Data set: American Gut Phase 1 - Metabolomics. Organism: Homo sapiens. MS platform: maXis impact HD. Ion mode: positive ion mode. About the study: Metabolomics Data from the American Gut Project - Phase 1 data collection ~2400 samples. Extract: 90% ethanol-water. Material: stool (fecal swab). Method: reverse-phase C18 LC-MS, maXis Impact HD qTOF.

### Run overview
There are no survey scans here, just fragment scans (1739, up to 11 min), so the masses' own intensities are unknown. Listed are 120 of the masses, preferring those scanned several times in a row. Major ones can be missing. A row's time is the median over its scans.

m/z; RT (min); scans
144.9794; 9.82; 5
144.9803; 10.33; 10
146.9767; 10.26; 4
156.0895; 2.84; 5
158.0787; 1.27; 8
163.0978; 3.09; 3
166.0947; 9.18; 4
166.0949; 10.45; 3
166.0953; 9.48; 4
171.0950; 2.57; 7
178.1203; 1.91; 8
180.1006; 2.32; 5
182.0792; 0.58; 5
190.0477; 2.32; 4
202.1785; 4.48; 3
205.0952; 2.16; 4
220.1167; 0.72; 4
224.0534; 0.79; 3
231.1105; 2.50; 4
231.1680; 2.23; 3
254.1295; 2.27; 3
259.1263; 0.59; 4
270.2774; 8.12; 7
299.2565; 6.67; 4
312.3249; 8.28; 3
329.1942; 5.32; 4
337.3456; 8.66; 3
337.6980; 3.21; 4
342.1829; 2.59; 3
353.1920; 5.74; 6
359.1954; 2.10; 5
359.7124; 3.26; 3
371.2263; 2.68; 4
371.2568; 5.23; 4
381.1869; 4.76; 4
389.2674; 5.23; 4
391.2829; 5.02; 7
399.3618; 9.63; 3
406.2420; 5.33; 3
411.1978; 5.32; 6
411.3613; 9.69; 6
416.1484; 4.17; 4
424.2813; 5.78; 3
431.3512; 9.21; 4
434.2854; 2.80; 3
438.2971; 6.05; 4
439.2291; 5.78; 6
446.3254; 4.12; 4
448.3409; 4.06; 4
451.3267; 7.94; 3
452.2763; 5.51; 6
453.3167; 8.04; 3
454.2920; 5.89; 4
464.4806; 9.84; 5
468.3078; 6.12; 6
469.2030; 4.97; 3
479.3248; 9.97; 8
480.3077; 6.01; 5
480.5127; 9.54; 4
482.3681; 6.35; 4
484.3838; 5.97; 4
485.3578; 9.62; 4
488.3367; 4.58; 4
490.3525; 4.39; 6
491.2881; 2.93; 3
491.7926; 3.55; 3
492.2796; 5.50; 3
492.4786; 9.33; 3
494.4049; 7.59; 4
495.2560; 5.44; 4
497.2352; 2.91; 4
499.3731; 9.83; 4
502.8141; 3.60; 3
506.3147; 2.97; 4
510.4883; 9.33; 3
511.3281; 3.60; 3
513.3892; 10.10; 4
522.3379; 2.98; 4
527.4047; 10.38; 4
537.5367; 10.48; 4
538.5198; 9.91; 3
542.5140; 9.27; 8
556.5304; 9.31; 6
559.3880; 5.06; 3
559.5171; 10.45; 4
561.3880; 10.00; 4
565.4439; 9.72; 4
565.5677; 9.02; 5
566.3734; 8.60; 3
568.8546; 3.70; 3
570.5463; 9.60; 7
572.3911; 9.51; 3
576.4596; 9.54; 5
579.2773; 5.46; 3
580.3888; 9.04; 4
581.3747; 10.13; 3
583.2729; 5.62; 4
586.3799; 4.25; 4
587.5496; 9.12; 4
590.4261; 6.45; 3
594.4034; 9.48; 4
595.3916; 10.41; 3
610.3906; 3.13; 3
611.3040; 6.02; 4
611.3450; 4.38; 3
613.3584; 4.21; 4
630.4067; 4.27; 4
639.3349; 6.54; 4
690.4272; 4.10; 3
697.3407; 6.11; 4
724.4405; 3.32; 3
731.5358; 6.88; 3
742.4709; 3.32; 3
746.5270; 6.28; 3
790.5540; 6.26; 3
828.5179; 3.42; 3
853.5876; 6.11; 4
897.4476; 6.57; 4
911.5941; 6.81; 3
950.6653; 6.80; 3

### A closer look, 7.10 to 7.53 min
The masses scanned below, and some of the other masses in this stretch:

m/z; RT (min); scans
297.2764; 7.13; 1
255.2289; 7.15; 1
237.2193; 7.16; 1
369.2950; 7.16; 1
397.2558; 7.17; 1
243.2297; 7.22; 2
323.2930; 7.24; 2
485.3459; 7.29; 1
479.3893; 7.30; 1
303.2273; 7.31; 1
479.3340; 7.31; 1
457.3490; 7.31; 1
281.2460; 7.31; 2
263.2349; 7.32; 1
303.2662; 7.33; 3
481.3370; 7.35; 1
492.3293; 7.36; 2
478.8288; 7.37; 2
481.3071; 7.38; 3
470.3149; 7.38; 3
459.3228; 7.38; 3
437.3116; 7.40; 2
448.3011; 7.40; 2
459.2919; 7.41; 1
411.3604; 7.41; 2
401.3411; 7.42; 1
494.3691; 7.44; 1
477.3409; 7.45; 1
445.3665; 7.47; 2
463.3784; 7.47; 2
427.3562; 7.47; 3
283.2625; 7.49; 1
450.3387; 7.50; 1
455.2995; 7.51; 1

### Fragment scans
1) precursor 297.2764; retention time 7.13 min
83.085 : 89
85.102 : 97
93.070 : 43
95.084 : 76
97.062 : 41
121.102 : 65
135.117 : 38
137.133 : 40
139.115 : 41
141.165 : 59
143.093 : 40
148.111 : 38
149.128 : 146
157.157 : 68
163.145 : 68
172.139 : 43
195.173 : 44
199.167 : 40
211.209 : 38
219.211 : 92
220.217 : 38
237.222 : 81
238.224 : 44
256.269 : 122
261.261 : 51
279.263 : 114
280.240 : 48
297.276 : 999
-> Small ions: 93.070 C7H9+, 83.085 C6H11+. No confident formula. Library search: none.

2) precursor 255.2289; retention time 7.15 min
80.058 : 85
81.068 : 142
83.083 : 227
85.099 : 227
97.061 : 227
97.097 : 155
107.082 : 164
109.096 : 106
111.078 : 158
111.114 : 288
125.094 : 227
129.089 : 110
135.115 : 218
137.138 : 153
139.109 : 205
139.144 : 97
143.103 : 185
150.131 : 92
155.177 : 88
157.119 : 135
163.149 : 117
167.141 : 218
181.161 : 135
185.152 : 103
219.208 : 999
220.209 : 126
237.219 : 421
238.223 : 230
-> Mass differences fit H2O to 237.219, 2 H2O to 219.208. No confident formula. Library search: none.

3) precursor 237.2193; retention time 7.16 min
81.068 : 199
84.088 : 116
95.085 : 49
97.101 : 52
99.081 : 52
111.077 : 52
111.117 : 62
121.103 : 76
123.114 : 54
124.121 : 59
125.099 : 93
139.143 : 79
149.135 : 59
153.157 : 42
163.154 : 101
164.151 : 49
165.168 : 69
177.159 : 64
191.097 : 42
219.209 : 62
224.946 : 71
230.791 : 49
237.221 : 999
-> Mass differences fit H2O to 219.209. Small ions: 97.101 C7H13+, 95.085 C7H11+. No confident formula. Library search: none.

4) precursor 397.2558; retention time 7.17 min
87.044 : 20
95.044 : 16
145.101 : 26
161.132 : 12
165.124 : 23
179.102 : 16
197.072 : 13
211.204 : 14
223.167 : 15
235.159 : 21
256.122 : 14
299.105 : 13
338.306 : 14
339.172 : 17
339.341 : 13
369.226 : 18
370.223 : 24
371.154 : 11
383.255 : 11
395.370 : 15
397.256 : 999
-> Best ion formula, uncertain: C20H38NaO6+. This ion alone may not settle the call.

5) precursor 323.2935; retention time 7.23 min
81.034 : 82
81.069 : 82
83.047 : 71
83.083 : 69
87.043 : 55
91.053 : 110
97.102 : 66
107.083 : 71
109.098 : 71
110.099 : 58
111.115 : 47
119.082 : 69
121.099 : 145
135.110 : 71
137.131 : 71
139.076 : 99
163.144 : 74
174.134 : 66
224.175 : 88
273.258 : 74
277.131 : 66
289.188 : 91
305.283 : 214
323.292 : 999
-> A weak lead: FA 21:2, C21H38O2, [M+H]+.

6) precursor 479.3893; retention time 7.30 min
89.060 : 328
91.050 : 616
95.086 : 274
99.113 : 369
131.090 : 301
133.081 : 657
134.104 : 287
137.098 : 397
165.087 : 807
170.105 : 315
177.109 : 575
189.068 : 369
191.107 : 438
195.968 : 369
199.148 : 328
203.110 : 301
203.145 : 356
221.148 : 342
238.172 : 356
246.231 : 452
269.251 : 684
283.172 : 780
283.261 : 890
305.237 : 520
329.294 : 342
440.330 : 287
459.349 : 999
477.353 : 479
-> Small ions: 95.086 C7H11+, 89.060 C4H9O2+. Possible markers: 89.060 (polyethylene glycol unit). No confident formula. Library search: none.

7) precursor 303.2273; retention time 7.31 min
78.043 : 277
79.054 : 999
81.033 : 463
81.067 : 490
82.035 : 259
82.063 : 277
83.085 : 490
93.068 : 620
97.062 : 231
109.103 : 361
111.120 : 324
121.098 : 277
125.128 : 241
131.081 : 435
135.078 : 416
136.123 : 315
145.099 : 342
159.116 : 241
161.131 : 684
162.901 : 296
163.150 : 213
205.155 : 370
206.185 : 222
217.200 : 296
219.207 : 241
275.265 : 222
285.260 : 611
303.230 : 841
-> Best ion formula, uncertain: C18H32NaO2+. This ion alone may not settle the call. Confidence 0.79.
Annotated peaks: m/z 303.230 C18H32NaO2+ precursor; m/z 205.155 C12H22NaO+; m/z 161.131 C12H17+; m/z 159.116 C12H15+; m/z 135.078 C7H12NaO+; m/z 97.062 C4H10NaO+; m/z 83.085 C6H11+; m/z 81.033 C5H5O+; m/z 79.054 C6H7+

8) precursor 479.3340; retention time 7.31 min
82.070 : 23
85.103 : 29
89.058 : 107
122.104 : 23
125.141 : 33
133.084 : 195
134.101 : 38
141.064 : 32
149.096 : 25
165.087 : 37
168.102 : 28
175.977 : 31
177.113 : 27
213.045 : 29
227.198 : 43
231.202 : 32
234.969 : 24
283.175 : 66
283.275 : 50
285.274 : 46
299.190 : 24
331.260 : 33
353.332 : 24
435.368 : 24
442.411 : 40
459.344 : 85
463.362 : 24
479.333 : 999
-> Best ion formula, uncertain: C28H47O6+. A better scan would help confirm this.

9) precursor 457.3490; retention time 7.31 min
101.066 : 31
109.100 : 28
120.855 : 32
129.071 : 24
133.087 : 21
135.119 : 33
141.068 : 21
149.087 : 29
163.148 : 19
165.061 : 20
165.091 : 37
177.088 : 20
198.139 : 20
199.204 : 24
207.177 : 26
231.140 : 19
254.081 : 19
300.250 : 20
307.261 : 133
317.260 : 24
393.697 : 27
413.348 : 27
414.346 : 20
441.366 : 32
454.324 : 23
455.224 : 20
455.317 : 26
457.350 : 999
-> Best ion formula, uncertain: C26H49O6+. A better scan would help confirm this.

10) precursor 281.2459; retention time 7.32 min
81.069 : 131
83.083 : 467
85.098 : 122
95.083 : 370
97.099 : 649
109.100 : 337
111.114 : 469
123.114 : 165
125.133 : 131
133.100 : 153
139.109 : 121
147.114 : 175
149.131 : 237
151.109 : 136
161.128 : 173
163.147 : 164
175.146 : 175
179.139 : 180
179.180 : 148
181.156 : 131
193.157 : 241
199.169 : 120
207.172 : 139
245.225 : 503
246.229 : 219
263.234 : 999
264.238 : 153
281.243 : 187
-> Composition C18H33O2+; not identified further. A better scan would help confirm this. Much of the strong signal is not assigned to this ion.

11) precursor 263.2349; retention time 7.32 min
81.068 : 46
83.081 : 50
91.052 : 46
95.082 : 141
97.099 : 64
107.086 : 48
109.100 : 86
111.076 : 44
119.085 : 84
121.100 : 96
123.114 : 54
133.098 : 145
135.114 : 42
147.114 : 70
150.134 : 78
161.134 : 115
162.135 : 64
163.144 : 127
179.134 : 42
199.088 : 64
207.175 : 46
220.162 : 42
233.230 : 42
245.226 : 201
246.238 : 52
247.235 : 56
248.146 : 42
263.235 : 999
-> Small ions: 121.100 C9H13+, 119.085 C9H11+, 109.100 C8H13+. No confident formula. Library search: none.

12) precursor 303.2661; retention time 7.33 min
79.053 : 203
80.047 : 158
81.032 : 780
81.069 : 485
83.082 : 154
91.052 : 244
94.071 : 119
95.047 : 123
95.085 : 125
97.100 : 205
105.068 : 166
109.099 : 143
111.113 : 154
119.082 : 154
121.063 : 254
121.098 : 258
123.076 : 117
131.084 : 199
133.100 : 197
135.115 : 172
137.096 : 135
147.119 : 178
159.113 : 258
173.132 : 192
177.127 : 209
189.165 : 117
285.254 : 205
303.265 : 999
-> Mass differences fit H2O to 285.254. Small ions: 173.132 C13H17+, 97.100 C7H13+, 95.085 C7H11+, 81.069 C6H9+, 79.053 C6H7+. Formula candidates: C19H36NaO+ 0.10. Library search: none.

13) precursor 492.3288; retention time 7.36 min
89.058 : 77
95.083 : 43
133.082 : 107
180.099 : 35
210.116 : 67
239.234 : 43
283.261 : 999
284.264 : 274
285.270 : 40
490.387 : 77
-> Best ion formula, uncertain: C28H46NO6+. A better scan would help confirm this. Confidence 0.80.
Annotated peaks: m/z 283.261 C18H35O2+

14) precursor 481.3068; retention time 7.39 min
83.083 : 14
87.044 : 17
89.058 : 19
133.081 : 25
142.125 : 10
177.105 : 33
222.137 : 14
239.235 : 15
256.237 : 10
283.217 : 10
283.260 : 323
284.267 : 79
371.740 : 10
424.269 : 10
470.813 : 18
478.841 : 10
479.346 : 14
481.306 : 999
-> Best ion formula, uncertain: C29H46KO3+. This ion alone may not settle the call.

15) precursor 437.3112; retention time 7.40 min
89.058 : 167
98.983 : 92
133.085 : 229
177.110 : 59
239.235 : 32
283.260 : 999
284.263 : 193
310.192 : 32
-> Best ion formula, uncertain: C22H45O8+. A better scan would help confirm this. Much of the strong signal is not assigned to this ion.

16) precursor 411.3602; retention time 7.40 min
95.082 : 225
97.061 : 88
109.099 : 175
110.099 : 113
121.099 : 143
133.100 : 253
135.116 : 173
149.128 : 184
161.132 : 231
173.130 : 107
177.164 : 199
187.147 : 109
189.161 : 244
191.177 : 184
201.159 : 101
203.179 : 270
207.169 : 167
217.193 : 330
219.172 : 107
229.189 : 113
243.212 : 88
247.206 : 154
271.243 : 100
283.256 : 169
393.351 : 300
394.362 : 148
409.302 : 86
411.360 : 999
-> Composition C29H47O+; not identified further. A better scan would help confirm this.

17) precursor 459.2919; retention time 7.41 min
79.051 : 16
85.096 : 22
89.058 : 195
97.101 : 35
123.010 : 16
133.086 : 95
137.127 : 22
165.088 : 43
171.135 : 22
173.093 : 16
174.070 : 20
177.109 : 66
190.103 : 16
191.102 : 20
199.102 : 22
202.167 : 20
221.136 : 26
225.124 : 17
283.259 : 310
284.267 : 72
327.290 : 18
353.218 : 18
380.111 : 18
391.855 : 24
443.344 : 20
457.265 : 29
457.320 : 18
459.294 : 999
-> Best ion formula, uncertain: C24H43O8+. A better scan would help confirm this.

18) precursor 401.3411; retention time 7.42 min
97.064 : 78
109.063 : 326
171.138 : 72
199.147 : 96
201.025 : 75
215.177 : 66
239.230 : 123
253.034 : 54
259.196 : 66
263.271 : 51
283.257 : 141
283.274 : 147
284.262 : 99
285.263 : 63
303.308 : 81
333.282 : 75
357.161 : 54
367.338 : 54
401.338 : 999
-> Composition C27H45O2+; not identified further. A better scan would help confirm this.

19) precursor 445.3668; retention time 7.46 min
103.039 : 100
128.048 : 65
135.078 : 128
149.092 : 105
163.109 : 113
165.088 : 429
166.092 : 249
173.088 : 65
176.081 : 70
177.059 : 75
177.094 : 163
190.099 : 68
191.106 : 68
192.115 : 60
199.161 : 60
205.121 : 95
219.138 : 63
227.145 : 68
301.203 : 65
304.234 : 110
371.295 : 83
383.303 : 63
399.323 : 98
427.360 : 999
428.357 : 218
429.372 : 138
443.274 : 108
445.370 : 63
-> Best ion formula, uncertain: C29H49O3+. Much of the strong signal is not assigned to this ion.

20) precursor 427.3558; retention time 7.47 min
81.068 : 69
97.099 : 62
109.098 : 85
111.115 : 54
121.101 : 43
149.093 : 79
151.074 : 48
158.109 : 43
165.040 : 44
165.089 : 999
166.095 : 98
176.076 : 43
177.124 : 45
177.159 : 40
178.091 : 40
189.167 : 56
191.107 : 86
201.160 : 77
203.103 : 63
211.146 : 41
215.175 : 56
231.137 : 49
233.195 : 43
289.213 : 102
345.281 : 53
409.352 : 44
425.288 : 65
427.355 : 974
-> Composition C29H47O2+; not identified further. A better scan would help confirm this. Much of the strong signal is not assigned to this ion.

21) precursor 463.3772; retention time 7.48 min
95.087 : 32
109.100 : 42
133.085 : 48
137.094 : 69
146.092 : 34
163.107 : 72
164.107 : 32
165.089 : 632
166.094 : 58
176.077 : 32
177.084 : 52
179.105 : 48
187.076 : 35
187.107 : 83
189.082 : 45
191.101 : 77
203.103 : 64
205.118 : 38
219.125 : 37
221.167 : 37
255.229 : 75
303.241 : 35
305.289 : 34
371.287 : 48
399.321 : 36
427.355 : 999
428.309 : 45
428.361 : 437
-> Composition C29H51O4+; not identified further. A better scan would help confirm this.

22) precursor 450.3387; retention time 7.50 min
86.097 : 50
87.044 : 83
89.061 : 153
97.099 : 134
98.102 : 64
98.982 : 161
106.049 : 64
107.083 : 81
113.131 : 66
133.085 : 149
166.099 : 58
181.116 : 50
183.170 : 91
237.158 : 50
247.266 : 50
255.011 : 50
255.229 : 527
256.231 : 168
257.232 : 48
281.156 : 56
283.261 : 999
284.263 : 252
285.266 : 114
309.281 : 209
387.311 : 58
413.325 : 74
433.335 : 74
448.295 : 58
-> Small ions: 106.049 C3H8NO3+, 87.044 C4H7O2+. No confident formula. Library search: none.

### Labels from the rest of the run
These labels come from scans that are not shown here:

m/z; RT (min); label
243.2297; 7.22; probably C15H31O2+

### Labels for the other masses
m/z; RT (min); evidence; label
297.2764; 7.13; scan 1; no label
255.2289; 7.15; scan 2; no label
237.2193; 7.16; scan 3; no label
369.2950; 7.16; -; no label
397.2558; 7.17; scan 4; tentatively C20H38NaO6+
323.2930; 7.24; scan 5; tentatively FA 21:2, C21H38O2 [M+H]+
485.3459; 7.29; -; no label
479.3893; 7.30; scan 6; no label
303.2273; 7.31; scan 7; tentatively C18H32NaO2+
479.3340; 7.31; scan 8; tentatively C28H47O6+
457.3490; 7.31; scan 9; tentatively C26H49O6+
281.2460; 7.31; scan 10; probably C18H33O2+ (the spectrum may be mixed)
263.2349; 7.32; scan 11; no label
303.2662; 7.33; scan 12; no label
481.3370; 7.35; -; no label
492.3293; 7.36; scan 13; tentatively C28H46NO6+
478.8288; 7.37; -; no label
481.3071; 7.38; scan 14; tentatively C29H46KO3+
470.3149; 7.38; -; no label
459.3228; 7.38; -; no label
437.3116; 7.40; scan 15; tentatively C22H45O8+ (the spectrum may be mixed)
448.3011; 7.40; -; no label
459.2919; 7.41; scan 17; tentatively C24H43O8+
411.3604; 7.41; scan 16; probably C29H47O+
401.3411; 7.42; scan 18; probably C27H45O2+
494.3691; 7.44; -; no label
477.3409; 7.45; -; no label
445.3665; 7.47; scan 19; tentatively C29H49O3+ (the spectrum may be mixed)
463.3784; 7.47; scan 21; probably C29H51O4+
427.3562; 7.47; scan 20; probably C29H47O2+ (the spectrum may be mixed)
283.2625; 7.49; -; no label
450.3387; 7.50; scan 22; no label
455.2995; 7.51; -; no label